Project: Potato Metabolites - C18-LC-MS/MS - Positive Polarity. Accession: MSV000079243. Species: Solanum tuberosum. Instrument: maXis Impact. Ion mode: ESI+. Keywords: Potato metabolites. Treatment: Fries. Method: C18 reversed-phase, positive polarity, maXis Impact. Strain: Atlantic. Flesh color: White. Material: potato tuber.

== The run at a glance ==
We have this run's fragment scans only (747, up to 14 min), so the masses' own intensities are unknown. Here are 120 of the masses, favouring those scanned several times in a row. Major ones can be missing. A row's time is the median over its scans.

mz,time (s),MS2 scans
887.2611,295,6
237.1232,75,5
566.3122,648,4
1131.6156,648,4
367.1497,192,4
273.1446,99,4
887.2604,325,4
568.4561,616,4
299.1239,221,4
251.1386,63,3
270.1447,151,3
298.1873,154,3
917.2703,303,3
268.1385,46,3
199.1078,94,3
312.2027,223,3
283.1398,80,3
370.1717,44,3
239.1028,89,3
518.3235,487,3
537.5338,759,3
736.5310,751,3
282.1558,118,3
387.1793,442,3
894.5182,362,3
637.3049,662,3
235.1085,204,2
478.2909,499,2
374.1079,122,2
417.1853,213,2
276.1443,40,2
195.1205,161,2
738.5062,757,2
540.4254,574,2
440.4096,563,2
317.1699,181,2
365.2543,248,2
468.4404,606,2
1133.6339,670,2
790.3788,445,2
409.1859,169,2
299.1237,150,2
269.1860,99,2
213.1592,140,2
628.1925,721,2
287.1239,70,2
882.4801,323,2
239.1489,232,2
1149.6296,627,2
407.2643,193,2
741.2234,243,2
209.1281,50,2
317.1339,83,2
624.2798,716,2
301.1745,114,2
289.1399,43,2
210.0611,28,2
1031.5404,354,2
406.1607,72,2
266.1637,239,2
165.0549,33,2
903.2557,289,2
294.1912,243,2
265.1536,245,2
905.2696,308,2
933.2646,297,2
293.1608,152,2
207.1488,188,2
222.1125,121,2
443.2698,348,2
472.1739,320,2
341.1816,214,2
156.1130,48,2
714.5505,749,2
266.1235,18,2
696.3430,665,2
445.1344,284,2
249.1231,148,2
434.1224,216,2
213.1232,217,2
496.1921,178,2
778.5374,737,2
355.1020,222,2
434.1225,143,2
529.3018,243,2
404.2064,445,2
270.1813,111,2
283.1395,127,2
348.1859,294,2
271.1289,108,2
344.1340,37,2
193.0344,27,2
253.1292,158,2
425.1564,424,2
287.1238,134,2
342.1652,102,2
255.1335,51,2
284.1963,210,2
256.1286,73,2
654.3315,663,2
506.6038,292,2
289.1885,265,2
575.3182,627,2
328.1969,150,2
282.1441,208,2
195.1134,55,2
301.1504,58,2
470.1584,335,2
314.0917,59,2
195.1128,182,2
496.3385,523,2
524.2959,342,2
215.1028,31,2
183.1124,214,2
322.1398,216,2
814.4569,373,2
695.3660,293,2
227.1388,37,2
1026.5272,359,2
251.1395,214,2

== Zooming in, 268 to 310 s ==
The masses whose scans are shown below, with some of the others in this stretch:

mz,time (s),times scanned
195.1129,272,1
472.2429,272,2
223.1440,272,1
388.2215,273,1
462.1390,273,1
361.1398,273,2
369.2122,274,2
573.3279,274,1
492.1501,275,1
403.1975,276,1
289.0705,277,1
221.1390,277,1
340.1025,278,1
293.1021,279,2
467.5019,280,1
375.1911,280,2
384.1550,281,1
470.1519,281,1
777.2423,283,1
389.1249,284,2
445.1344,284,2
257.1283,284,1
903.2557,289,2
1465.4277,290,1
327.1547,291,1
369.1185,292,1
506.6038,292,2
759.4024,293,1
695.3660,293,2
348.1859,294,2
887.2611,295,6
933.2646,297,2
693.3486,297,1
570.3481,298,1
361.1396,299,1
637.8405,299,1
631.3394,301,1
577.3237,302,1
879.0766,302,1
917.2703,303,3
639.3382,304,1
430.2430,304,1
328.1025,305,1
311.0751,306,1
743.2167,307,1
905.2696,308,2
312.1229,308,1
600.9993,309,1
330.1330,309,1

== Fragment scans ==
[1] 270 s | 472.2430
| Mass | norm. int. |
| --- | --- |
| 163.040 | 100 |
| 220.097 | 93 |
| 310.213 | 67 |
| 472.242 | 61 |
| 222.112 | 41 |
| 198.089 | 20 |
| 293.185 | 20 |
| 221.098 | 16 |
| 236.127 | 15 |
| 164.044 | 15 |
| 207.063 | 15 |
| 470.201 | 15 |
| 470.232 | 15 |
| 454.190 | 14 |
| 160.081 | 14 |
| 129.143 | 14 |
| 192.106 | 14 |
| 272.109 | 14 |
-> Ion C25H34N3O6+, likely [M+H]+ of C25H33N3O6; structure open. Estimated probability 0.98.
Peaks: 472.242 precursor | 310.213 C16H28N3O3+ | 293.185 C16H25N2O3+ | 236.127 C13H18NO3+ | 222.112 C12H16NO3+ | 220.097 C12H14NO3+ | 207.063 C9H9N3O3+• | 198.089 C10H14O4+• | 163.040 C9H7O3+
Structure candidates for C25H33N3O6 [M+H]+, most likely first: O=C(C=Cc1ccc(O)c(O)c1)NCCCNCCCCNC(=O)CCc1ccc(O)c(O)c1 38% | O=C(C=Cc1ccc(O)c(O)c1)NCCCCNCCCNC(=O)CCc1ccc(O)c(O)c1 4% | other 58%

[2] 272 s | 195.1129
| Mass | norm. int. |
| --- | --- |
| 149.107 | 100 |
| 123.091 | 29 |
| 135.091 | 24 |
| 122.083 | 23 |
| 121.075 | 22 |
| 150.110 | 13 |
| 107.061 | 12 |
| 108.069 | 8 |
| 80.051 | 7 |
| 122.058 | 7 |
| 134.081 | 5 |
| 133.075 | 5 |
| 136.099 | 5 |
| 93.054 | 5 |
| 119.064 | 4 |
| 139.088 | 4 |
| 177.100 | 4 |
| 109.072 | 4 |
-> Ion C10H15N2O2+, likely [M+H]+ of C10H14N2O2; structure open. Estimated probability 0.93. Likely class: Diazines.
Peaks: 149.107 C9H13N2+ (loss of CH2O2) | 135.091 C8H11N2+ (loss of C2H4O2) | 133.075 C8H9N2+ (loss of C2H6O2) | 123.091 C7H11N2+ (loss of C3H4O2) | 122.083 C7H10N2+• | 121.075 C7H9N2+ (loss of C3H6O2) | 107.061 C6H7N2+ (loss of C4H8O2) | 80.051 C5H6N+
Structure candidates for C10H14N2O2 [M+H]+, most likely first: 4-(5,6-dimethylpyrazin-2-yl)butanoic acid, Cc1ncc(CCCC(=O)O)nc1C 10% | Cc1cnc(C)c(CCCC(=O)O)n1 (in silico) 7% | Cc1cnc(CCCC(=O)O)c(C)n1 (in silico) 4% | other 79%

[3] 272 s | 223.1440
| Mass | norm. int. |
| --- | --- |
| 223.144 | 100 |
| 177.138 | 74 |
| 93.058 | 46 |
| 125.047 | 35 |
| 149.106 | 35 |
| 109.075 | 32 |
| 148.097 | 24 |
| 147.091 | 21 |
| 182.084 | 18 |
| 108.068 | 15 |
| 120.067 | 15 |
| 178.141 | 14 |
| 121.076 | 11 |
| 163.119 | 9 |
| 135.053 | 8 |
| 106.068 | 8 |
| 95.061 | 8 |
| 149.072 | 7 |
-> Ion formula C12H19N2O2+; adduct and structure open. Estimated probability 1.00. Likely class: Carboxylic acids and derivatives.
Peaks: 223.144 precursor | 177.138 C11H17N2+ (loss of CH2O2) | 149.072 C8H9N2O+ (loss of C4H10O) | 147.091 C9H11N2+ (loss of C3H8O2) | 125.047 C6H7NO2+• | 121.076 C7H9N2+ | 120.067 C7H8N2+• | 109.075 C6H9N2+ | 108.068 C6H8N2+• | 93.058 C6H7N+•

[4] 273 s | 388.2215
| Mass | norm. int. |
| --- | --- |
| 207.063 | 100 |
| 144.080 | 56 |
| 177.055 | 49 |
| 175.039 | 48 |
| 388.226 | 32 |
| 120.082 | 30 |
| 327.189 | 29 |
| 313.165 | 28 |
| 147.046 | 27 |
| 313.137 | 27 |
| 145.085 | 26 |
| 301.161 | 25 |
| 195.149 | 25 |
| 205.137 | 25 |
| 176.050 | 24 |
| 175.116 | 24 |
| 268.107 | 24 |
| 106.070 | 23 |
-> Small ions: 144.080 C10H10N+. No formula scored well. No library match.

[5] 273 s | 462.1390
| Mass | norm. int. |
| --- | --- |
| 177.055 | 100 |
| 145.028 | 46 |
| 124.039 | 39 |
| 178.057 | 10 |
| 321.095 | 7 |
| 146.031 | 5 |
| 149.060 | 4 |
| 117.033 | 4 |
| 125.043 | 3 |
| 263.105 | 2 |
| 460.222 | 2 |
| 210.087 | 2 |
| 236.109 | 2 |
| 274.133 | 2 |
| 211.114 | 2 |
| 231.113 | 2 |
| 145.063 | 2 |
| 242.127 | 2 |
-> Ion C22H24NO10+, likely [M+H]+ of C22H23NO10; structure open. Estimated probability 0.93. Likely class: Cinnamic acids and derivatives.
Peaks: 321.095 C16H17O7+ | 177.055 C10H9O3+ | 149.060 C9H9O2+ | 145.028 C9H5O2+ | 124.039 C6H6NO2+
Structure candidates for C22H23NO10 [M+H]+, most likely first: COc1cc(C=CC(=O)OCC2OC(OC(=O)c3cccnc3)C(O)C(O)C2O)ccc1O (in silico) 10% | COc1cc(C=CC(=O)OCC2OC([n+]3cccc(C(=O)[O-])c3)C(O)C(O)C2O)ccc1O (in silico) 6% | other 84%

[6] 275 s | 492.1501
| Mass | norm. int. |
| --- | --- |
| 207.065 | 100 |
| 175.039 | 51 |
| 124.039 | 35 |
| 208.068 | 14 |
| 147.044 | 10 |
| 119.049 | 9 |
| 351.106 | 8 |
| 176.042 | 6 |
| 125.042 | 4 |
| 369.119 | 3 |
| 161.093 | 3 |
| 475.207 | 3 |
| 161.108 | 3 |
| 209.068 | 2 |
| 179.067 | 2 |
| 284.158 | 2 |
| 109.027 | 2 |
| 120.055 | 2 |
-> Ion C23H26NO11+, likely [M+H]+ of C23H25NO11; structure open. Estimated probability 0.94. Likely class: Cinnamic acids and derivatives.
Peaks: 351.106 C17H19O8+ | 207.065 C11H11O4+ | 175.039 C10H7O3+ | 147.044 C9H7O2+ | 124.039 C6H6NO2+ | 119.049 C8H7O+
Structure candidates for C23H25NO11 [M+H]+, most likely first: COc1cc(C=CC(=O)OCC2OC(OC(=O)c3cccnc3)C(O)C(O)C2O)cc(OC)c1O (in silico) 21% | other 79%

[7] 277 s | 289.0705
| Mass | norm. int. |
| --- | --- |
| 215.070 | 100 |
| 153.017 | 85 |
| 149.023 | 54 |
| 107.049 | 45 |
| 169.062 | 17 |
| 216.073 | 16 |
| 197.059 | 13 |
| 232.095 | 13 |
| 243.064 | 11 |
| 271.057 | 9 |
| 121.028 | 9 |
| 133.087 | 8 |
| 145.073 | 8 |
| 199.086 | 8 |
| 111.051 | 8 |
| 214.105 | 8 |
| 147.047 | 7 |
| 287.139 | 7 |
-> Ion C15H13O6+, likely [M+H]+ of C15H12O6; structure open. Estimated probability 0.96.
Peaks: 243.064 C14H11O4+ (loss of CH2O2) | 215.070 C13H11O3+ (loss of C2H2O3) | 197.059 C13H9O2+ (loss of C2H4O4) | 153.017 C7H5O4+ | 149.023 C8H5O3+ | 121.028 C7H5O2+ | 107.049 C7H7O+
Structure candidates for C15H12O6 [M+H]+, most likely first: Dihydrokaempferol, O=C1c2c(O)cc(O)cc2OC(c2ccc(O)cc2)C1O 22% | 2-hydroxy-2,3-dihydrogenistein, O=C1c2c(O)cc(O)cc2OC(O)C1c1ccc(O)cc1 4% | other 74%

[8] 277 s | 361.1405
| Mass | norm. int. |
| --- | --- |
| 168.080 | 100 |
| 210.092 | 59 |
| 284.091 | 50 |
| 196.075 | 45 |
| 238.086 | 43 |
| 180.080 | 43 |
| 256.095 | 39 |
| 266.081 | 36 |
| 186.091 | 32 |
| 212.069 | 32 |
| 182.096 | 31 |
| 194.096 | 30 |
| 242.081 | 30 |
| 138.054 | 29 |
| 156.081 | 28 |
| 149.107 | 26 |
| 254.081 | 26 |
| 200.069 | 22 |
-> Ion C18H21N2O6+, likely [M+H]+ of C18H20N2O6; structure open. Estimated probability 0.92.
Peaks: 284.091 C16H14NO4+ (loss of C2H7NO2) | 266.081 C16H12NO3+ | 256.095 C15H14NO3+ | 254.081 C15H12NO3+ | 242.081 C14H12NO3+ | 238.086 C15H12NO2+ | 212.069 C13H10NO2+ | 210.092 C14H12NO+ | 200.069 C12H10NO2+ | 196.075 C13H10NO+ | 194.096 C14H12N+ | 186.091 C12H12NO+ | 182.096 C13H12N+ | 180.080 C13H10N+ | 168.080 C12H10N+ | 156.081 C11H10N+ | 149.107 C9H13N2+ | 138.054 C7H8NO2+

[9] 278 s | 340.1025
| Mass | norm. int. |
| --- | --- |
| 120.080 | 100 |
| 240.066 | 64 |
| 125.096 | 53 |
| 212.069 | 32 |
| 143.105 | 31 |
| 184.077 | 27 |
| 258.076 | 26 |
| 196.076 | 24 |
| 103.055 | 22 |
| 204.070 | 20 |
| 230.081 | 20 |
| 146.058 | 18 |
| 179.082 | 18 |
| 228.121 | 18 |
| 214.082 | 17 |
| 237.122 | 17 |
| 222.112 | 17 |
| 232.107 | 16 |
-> Tentative composition C15H18NO8+. Estimated probability 0.84.
Peaks: 258.076 C14H12NO4+ | 240.066 C14H10NO3+ | 230.081 C13H12NO3+ | 222.112 C12H16NO3+ | 214.082 C10H14O5+• | 212.069 C13H10NO2+ | 196.076 C13H10NO+ | 184.077 C12H10NO+ | 125.096 C8H13O+ | 120.080 C8H10N+ | 103.055 C8H7+

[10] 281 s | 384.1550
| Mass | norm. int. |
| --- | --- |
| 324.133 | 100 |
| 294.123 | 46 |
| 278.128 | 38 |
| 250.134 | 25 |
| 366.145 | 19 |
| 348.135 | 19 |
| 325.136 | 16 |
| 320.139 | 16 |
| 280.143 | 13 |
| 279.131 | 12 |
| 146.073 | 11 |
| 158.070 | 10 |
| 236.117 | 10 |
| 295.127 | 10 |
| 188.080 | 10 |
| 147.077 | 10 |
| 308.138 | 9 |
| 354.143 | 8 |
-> Tentative composition C20H22N3O5+. Estimated probability 0.59.
Peaks: 366.145 C20H20N3O4+ (loss of H2O) | 354.143 C19H20N3O4+ (loss of CH2O) | 348.135 C20H18N3O3+ (loss of 2 H2O) | 324.133 C18H18N3O3+ (loss of C2H4O2) | 320.139 C19H18N3O2+ (loss of CH2O2 + H2O) | 308.138 C18H18N3O2+ (loss of C2H4O3) | 294.123 C17H16N3O2+ (loss of C3H6O3) | 280.143 C17H18N3O+ | 278.128 C17H16N3O+ | 250.134 C16H16N3+ | 236.117 C15H14N3+ | 158.070 C9H8N3+ | 147.077 C5H11N2O3+ | 146.073 C10H10O+•

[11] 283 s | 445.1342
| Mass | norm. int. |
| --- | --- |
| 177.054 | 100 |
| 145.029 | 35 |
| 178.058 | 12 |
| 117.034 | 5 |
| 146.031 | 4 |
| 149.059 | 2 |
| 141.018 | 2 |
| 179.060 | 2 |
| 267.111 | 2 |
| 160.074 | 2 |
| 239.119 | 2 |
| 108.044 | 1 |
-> Ion C19H25O12+, likely [M+H]+ of C19H24O12; structure open. Estimated probability 0.99. Likely class: Organooxygen compounds.
Peaks: 177.054 C10H9O3+ | 145.029 C9H5O2+ | 117.034 C8H5O+

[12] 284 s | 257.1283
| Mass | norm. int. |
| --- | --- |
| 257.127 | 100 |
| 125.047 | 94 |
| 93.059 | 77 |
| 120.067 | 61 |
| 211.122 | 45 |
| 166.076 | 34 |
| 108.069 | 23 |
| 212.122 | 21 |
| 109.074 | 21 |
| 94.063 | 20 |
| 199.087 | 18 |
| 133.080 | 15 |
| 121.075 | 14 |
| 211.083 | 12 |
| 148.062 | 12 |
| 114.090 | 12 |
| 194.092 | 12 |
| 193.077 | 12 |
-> Ion formula C15H17N2O2+; adduct and structure open.

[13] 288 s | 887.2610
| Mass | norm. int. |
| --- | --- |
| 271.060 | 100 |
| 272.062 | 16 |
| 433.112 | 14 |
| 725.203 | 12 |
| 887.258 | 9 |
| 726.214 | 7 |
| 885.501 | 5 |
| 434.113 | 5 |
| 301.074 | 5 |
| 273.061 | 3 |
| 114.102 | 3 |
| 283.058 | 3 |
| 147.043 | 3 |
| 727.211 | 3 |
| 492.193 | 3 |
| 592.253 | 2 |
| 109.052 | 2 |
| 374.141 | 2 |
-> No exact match. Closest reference: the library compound, COc1cc(-c2[o+]c3cccc(OC4OC(CO)C(O)C(O)C4O)c3cc2OC2OC(COC3OC(C)C(OC(=O)C=Cc4ccc(O)cc4)C(O)C3O)C(O)C(O)C2O)cc(O)c1O ([M]+ 917.2710), shifted by -30.0106 (-CH2O). That gives C42H47O21+. The scaffold is a hypothesis.
Peaks: 887.258 precursor | 727.211 C32H39O19+ | 725.203 C36H37O16+ | 433.112 C21H21O10+ | 301.074 C9H17O11+ | 273.061 C11H13O8+ | 271.060 C15H11O5+ | 147.043 C9H7O2+

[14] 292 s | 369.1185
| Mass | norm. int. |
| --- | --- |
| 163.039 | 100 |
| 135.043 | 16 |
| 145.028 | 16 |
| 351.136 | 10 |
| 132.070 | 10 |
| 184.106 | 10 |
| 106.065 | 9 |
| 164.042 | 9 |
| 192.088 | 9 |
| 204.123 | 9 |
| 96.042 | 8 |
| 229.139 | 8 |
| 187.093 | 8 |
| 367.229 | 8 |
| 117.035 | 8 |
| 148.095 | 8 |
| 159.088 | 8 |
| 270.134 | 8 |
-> Tentatively Methyl chlorogenate, COC(=O)C1(O)CC(O)C(O)C(OC(=O)C=Cc2ccc(O)c(O)c2)C1 or a related isomer (C17H20O9, [M+H]+). Estimated probability 0.55.
Peaks: 163.039 C9H7O3+ | 145.028 C9H5O2+ | 135.043 C8H7O2+
Structure candidates for C17H20O9 [M+H]+, most likely first: Methyl chlorogenate, COC(=O)C1(O)CC(O)C(O)C(OC(=O)C=Cc2ccc(O)c(O)c2)C1 9% | O=C(C=Cc1ccc(O)c(O)c1)OC1CC(CO)(C(=O)O)CC(O)C1O 8% | COC1C(O)CC(O)(C(=O)O)CC1OC(=O)C=Cc1ccc(O)c(O)c1 8% | COC1CC(O)(C(=O)O)CC(O)C1OC(=O)C=Cc1ccc(O)c(O)c1 5% | CC(=O)OC1(O)CC(O)C(O)C(OC(=O)C=Cc2ccc(O)c(O)c2)C1 5% | other 65%

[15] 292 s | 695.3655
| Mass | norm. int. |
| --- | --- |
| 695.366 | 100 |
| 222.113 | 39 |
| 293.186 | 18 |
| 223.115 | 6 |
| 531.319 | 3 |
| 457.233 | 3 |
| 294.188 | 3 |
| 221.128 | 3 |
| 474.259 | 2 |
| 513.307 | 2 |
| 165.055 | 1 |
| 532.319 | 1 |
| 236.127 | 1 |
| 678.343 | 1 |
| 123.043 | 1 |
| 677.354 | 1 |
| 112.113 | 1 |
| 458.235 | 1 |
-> Ion C37H51N4O9+, likely [M+H]+ of C37H50N4O9; structure open. Estimated probability 0.99. Likely class: Phenols.
Peaks: 695.366 precursor | 474.259 C25H36N3O6+ | 457.233 C25H33N2O6+ | 293.186 C16H25N2O3+ | 222.113 C12H16NO3+ | 221.128 C12H17N2O2+
Structure candidates for C37H50N4O9 [M+H]+, most likely first: NCCCN(CCCCN(CCCNC(=O)CCc1ccc(O)c(O)c1)C(=O)CCc1ccc(O)c(O)c1)C(=O)CCc1ccc(O)c(O)c1 19% | O=C(CCc1ccc(O)c(O)c1)NCCCNCCCCN(CCCNC(=O)CCc1ccc(O)c(O)c1)C(=O)CCc1ccc(O)c(O)c1 (in silico) 19% | other 62%

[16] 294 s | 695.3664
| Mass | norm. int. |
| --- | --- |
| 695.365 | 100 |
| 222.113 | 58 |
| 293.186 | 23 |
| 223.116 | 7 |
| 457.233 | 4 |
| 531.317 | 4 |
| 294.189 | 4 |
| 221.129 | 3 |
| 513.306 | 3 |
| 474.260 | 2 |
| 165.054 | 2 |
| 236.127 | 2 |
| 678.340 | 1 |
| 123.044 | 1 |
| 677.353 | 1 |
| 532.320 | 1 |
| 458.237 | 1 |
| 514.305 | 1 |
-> Ion C37H51N4O9+, likely [M+H]+ of C37H50N4O9; structure open. Estimated probability 0.99. Likely class: Phenols.
Peaks: 695.365 precursor | 531.317 C28H43N4O6+ | 293.186 C16H25N2O3+ | 222.113 C12H16NO3+ | 221.129 C12H17N2O2+
Structure candidates for C37H50N4O9 [M+H]+, most likely first: NCCCN(CCCCN(CCCNC(=O)CCc1ccc(O)c(O)c1)C(=O)CCc1ccc(O)c(O)c1)C(=O)CCc1ccc(O)c(O)c1 19% | O=C(CCc1ccc(O)c(O)c1)NCCCNCCCCN(CCCNC(=O)CCc1ccc(O)c(O)c1)C(=O)CCc1ccc(O)c(O)c1 (in silico) 19% | other 62%

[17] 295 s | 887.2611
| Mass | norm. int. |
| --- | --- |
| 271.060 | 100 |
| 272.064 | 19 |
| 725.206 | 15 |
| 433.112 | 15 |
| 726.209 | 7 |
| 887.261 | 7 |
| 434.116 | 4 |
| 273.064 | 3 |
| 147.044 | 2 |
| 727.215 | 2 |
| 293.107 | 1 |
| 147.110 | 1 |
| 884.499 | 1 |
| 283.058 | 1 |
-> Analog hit: a known compound | COc1cc(-c2[o+]c3cccc(OC4OC(CO)C(O)C(O)C4O)c3cc2OC2OC(COC3OC(C)C(OC(=O)C=Cc4ccc(O)cc4)C(O)C3O)C(O)C(O)C2O)cc(O)c1O | [M]+ | delta -30.0106 | -CH2O. Ion formula C42H47O21+.
Peaks: 887.261 precursor | 725.206 C36H37O16+ | 433.112 C21H21O10+ | 271.060 C15H11O5+ | 147.044 C9H7O2+

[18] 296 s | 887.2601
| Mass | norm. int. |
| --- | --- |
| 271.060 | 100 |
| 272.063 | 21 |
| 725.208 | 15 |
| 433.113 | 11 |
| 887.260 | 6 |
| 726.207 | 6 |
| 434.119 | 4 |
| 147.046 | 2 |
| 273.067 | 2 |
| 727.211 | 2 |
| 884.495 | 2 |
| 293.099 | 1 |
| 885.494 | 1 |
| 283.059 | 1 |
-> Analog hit: a known compound | COc1cc(-c2[o+]c3cccc(OC4OC(CO)C(O)C(O)C4O)c3cc2OC2OC(COC3OC(C)C(OC(=O)C=Cc4ccc(O)cc4)C(O)C3O)C(O)C(O)C2O)cc(O)c1O | [M]+ | delta -30.0106 | -CH2O. Ion formula C42H47O21+.
Peaks: 887.260 precursor | 725.208 C36H37O16+ | 433.113 C21H21O10+ | 271.060 C15H11O5+

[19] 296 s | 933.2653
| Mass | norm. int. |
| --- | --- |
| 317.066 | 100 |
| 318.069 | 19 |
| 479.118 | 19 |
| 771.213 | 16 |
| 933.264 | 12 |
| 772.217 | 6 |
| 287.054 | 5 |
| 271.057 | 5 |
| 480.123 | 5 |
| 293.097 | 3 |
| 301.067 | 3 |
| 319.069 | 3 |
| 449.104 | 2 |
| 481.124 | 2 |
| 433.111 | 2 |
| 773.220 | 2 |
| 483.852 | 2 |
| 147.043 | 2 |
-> Putatively Petunidin-3-coumaroyl rutinoside-5-glucoside (C43H49O23, [M]+): COc1cc(-c2[o+]c3cc(O)cc(OC4OC(CO)C(O)C(O)C4O)c3cc2OC2OC(COC3OC(C)C(OC(=O)C=Cc4ccc(O)cc4)C(O)C3O)C(O)C(O)C2O)cc(O)c1O Stereochemistry is not determined. Compound class: Phenylpropanoids and polyketides / Flavonoids.
Peaks: 933.264 precursor | 771.213 C37H39O18+ | 479.118 C22H23O12+ | 317.066 C16H13O7+

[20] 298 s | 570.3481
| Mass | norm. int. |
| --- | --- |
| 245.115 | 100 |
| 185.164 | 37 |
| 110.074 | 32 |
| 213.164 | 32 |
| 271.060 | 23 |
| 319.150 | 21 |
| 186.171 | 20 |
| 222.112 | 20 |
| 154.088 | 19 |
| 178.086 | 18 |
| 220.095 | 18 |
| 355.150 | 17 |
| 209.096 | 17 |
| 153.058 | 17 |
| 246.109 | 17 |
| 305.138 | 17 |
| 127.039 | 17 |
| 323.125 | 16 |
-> Ion C27H48N5O8+, likely [M+H]+ of C27H47N5O8; structure open. Estimated probability 0.87. Likely class: Polypeptides. This scan alone may not settle the call.
Peaks: 355.150 C16H23N2O7+ | 323.125 C15H19N2O6+ | 319.150 C13H23N2O7+ | 246.109 C9H16N3O5+ | 245.115 C10H17N2O5+ | 222.112 C12H16NO3+ | 213.164 C16H21+ | 209.096 C15H13O+ | 186.171 C8H20N5+ | 178.086 C10H12NO2+ | 153.058 C11H7N+• | 127.039 C6H7O3+

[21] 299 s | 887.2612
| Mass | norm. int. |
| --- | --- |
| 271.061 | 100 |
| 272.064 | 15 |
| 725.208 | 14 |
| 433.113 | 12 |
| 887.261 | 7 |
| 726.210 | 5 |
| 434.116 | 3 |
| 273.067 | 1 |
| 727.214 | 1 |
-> Ion C42H47O21+, likely [M]+ of C42H47O21; structure open. Estimated probability 0.92.
Peaks: 887.261 precursor | 725.208 C36H37O16+ | 433.113 C21H21O10+ | 271.061 C15H11O5+
Structure candidates for C42H47O21 [M]+, most likely first: Pelargonidin 3-(4'''-p-coumarylrutinoside)-5-glucoside, CC1OC(OCC2OC(Oc3cc4c(OC5OC(CO)C(O)C(O)C5O)cc(O)cc4[o+]c3-c3ccc(O)cc3)C(O)C(O)C2O)C(O)C(O)C1OC(=O)C=Cc1ccc(O)cc1 46% | other 54%

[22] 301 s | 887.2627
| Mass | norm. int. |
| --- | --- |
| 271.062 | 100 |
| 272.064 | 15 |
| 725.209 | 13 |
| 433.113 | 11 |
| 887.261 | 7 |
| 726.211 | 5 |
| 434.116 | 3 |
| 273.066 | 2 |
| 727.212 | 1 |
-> Ion C42H47O21+, likely [M]+ of C42H47O21; structure open. Estimated probability 0.92.
Peaks: 887.261 precursor | 725.209 C36H37O16+ | 433.113 C21H21O10+ | 271.062 C15H11O5+
Structure candidates for C42H47O21 [M]+, most likely first: Pelargonidin 3-(4'''-p-coumarylrutinoside)-5-glucoside, CC1OC(OCC2OC(Oc3cc4c(OC5OC(CO)C(O)C(O)C5O)cc(O)cc4[o+]c3-c3ccc(O)cc3)C(O)C(O)C2O)C(O)C(O)C1OC(=O)C=Cc1ccc(O)cc1 46% | other 54%

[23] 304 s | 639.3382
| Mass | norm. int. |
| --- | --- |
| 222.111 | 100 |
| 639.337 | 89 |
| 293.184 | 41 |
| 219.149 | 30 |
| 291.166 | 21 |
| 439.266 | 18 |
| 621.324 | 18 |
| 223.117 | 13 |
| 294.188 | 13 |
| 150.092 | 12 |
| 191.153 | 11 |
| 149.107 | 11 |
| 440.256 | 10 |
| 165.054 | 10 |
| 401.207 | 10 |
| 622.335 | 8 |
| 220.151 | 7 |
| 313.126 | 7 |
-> Tentative composition C34H47N4O8+. Estimated probability 0.56.
Peaks: 639.337 precursor | 621.324 C34H45N4O7+ (loss of H2O) | 401.207 C22H29N2O5+ | 291.166 C11H23N4O5+ | 219.149 C13H19N2O+ | 191.153 C12H19N2+ | 165.054 C9H9O3+ | 150.092 C9H12NO+ | 149.107 C9H13N2+

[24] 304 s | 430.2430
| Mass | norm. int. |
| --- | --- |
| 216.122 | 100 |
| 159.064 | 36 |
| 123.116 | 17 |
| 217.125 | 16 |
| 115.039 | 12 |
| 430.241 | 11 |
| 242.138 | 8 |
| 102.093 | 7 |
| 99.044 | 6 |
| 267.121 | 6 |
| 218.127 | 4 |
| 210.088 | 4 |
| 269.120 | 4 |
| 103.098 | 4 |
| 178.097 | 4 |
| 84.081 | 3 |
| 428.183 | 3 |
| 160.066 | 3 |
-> [M+H]+ of C21H35NO8, probably COC(=O)CCC(=O)OCCN1C(C)(C)CC(OC(=O)CCC(=O)OC)CC1(C)C. Estimated probability 0.76.
Peaks: 430.241 precursor | 267.121 C14H19O5+ | 242.138 C12H20NO4+ | 216.122 C10H18NO4+ | 159.064 C7H11O4+ (*CCOC(=O)CCC(=O)OC) | 123.116 C9H15+ | 115.039 C5H7O3+ (*C(=O)CCC(=O)OC) | 99.044 C5H7O2+
Structure candidates for C21H35NO8 [M+H]+, most likely first: COC(=O)CCC(=O)OCCN1C(C)(C)CC(OC(=O)CCC(=O)OC)CC1(C)C 76% | other 24%

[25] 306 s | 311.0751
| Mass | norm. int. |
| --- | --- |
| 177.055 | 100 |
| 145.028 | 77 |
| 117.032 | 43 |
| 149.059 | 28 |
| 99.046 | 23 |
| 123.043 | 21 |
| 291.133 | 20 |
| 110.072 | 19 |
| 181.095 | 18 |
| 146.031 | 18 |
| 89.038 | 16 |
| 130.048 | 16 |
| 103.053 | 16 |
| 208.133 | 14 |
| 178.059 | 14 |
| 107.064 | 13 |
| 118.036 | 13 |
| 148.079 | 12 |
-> Tentatively feruloyl malate, COc1cc(C=CC(=O)OC(CC(=O)O)C(=O)O)ccc1O or a related isomer (C14H14O8, [M+H]+). Estimated probability 0.58. Likely class: Cinnamic acids and derivatives.
Peaks: 177.055 C10H9O3+ | 149.059 C9H9O2+ | 145.028 C9H5O2+ | 123.043 C7H7O2+ | 103.053 C8H7+ | 89.038 C7H5+
Structure candidates for C14H14O8 [M+H]+, most likely first: feruloyl malate, COc1cc(C=CC(=O)OC(CC(=O)O)C(=O)O)ccc1O 21% | COc1cc(C=CC(=O)OC(=O)C(O)CC(=O)O)ccc1O 4% | other 75%

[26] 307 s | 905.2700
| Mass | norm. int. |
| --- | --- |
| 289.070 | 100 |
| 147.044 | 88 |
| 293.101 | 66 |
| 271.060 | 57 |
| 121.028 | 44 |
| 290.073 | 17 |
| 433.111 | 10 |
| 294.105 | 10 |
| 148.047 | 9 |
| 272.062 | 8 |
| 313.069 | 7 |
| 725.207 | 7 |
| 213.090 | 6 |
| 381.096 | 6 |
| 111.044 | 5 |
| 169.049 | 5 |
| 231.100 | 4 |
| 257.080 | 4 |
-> Ion C42H49O22+, likely [M+H]+ of C42H48O22; structure open. Estimated probability 0.93.
Peaks: 725.207 C36H37O16+ | 433.111 C21H21O10+ | 381.096 C21H17O7+ | 313.069 C17H13O6+ | 293.101 C15H17O6+ | 289.070 C15H13O6+ | 271.060 C15H11O5+ | 231.100 C14H15O3+ | 213.090 C14H13O2+ | 169.049 C8H9O4+ | 147.044 C9H7O2+ | 121.028 C7H5O2+ | 111.044 C6H7O2+
Structure candidates for C42H48O22 [M+H]+, most likely first: CC1OC(OCC2OC(OC3=C(c4ccc(O)c(O)c4)OC4=CC(O)C=C(OC5OC(CO)C(O)C(O)C5O)C4=C3)C(O)C(O)C2O)C(O)C(O)C1OC(=O)C=Cc1ccc(O)cc1 (in silico) 13% | other 87%

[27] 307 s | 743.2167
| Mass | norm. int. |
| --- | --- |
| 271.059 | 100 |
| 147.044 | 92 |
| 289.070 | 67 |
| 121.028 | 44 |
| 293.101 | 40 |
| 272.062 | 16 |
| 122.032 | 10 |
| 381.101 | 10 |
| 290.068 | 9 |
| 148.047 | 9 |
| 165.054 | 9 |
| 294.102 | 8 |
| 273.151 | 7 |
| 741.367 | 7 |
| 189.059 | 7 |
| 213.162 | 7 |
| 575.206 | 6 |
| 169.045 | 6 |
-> Ion C36H39O17+, likely [M+H]+ of C36H38O17; structure open. Estimated probability 0.83.
Peaks: 381.101 C14H21O12+ | 293.101 C15H17O6+ | 289.070 C15H13O6+ | 271.059 C15H11O5+ | 165.054 C9H9O3+ | 147.044 C9H7O2+ | 121.028 C7H5O2+

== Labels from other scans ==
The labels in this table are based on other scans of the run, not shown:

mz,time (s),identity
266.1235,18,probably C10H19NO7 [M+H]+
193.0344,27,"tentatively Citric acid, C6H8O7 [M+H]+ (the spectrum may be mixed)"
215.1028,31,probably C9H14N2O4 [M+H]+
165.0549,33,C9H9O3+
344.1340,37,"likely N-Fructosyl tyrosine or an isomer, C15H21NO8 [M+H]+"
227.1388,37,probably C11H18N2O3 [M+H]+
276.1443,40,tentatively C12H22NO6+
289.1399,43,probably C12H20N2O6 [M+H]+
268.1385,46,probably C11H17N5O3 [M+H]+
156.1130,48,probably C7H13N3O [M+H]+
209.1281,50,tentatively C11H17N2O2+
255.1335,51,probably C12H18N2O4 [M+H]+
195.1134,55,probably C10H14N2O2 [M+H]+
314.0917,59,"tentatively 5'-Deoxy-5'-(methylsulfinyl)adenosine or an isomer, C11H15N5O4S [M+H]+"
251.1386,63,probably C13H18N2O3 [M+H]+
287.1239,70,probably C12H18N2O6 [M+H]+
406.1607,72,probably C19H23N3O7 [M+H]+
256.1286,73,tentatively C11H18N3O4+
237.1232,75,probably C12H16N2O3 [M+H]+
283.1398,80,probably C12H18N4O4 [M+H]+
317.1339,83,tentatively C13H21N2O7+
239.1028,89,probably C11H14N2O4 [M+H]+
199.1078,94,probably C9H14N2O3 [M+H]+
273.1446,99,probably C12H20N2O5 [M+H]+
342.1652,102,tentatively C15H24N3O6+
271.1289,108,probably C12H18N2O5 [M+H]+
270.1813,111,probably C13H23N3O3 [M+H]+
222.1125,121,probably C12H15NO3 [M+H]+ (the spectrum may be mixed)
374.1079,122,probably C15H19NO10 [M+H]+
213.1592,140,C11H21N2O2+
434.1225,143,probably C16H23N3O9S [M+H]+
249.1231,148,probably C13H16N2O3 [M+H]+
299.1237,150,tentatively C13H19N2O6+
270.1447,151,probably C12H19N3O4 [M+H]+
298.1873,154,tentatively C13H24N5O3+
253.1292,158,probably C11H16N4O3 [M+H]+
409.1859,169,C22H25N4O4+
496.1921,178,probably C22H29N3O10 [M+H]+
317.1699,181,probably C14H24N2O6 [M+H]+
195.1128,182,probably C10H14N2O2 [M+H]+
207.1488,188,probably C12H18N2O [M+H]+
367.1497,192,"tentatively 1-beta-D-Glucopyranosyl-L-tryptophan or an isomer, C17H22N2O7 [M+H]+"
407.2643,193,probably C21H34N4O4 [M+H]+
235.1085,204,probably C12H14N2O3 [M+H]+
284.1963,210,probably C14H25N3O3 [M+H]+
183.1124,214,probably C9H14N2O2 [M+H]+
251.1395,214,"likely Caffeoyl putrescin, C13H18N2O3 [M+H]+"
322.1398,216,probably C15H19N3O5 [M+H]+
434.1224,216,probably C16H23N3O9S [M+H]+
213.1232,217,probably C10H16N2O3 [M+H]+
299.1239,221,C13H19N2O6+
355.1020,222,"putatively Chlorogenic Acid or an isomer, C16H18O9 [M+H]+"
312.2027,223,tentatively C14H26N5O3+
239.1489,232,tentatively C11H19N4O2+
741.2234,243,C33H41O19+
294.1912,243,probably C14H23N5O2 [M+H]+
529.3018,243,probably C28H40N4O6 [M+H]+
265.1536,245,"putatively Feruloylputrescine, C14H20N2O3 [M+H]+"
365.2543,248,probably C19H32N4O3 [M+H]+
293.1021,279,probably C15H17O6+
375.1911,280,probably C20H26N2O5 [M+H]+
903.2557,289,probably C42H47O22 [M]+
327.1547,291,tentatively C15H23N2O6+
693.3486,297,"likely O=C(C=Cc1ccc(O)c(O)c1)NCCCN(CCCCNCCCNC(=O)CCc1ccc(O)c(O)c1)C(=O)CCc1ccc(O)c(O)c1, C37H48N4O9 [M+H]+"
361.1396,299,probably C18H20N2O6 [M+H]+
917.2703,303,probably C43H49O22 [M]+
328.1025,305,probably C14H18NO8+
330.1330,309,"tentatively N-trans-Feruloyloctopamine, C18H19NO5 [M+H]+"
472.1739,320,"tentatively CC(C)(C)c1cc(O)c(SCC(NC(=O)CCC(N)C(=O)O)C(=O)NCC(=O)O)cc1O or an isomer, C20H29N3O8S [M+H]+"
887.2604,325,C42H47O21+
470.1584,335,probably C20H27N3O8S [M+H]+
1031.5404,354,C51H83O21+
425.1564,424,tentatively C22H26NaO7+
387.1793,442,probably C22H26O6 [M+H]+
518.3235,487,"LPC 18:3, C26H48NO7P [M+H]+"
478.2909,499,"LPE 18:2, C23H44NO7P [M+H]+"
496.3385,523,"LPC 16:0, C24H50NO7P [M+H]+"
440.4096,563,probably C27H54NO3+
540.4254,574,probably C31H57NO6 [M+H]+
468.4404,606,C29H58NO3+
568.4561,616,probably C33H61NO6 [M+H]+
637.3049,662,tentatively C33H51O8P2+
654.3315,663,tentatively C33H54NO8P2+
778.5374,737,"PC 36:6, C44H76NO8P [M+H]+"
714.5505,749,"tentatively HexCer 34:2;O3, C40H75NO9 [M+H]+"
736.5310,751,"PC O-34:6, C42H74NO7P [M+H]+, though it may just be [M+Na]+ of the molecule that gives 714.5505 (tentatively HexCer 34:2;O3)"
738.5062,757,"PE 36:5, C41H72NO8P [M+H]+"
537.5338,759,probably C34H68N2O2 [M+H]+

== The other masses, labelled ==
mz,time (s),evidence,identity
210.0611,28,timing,probably [M+NH4]+ of the molecule that gives 193.0344 (tentatively Citric acid)
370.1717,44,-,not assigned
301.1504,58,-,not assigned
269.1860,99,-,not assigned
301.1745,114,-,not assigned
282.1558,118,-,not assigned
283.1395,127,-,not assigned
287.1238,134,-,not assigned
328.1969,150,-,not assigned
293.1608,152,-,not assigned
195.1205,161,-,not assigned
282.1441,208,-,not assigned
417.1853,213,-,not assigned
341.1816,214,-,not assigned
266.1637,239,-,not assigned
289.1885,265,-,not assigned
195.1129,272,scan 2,probably C10H14N2O2 [M+H]+
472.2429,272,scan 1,probably C25H33N3O6 [M+H]+
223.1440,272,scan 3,C12H19N2O2+
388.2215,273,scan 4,not assigned
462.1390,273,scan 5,probably C22H23NO10 [M+H]+
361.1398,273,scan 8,probably C18H20N2O6 [M+H]+
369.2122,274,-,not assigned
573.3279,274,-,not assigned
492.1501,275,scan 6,probably C23H25NO11 [M+H]+
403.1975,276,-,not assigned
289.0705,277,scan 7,probably C15H12O6 [M+H]+
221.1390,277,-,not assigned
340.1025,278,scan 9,tentatively C15H18NO8+
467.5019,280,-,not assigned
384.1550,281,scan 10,tentatively C20H22N3O5+
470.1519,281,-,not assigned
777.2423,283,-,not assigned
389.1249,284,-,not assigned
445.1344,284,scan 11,probably C19H24O12 [M+H]+
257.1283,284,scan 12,probably C15H17N2O2+
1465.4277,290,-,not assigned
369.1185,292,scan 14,"tentatively Methyl chlorogenate or an isomer, C17H20O9 [M+H]+"
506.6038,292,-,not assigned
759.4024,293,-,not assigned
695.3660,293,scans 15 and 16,probably C37H50N4O9 [M+H]+
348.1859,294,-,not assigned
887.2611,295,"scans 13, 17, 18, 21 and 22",probably C42H47O21 [M]+
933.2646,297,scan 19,"putatively Petunidin-3-coumaroyl rutinoside-5-glucoside or an isomer, C43H49O23 [M]+"
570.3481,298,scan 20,probably C27H47N5O8 [M+H]+
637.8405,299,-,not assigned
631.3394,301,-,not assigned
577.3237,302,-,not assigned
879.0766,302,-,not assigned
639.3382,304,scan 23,tentatively C34H47N4O8+
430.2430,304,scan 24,"likely COC(=O)CCC(=O)OCCN1C(C)(C)CC(OC(=O)CCC(=O)OC)CC1(C)C, C21H35NO8 [M+H]+, usually a lab contaminant"
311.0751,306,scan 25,"tentatively feruloyl malate or an isomer, C14H14O8 [M+H]+"
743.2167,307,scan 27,probably C36H38O17 [M+H]+
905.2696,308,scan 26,probably C42H48O22 [M+H]+
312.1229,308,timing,probably [M+H-H2O]+ of the molecule that gives 330.1330 (tentatively N-trans-Feruloyloctopamine)
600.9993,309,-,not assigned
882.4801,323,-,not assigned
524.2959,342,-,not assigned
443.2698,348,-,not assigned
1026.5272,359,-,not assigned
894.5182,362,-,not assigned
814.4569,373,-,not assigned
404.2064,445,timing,probably [M+NH4]+ of the molecule that gives 387.1793 (C22H26O6)
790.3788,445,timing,probably [2M+NH4]+ of the molecule that gives 387.1793 (C22H26O6)
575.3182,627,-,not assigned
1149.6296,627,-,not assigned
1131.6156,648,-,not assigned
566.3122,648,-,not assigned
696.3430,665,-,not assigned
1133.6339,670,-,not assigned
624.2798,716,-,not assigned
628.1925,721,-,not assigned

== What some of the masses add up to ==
- At 27 s, 2 masses probably come from one molecule, tentatively Citric acid (C6H8O7): 193.0344 [M+H]+ and 210.0611 [M+NH4]+.
- At 309 s, 2 masses probably come from one molecule, tentatively N-trans-Feruloyloctopamine (C18H19NO5): 330.1330 [M+H]+ and 312.1229 [M+H-H2O]+.
- At 442 s, 3 masses probably come from one molecule, C22H26O6: 387.1793 [M+H]+, 404.2064 [M+NH4]+ and 790.3788 [2M+NH4]+.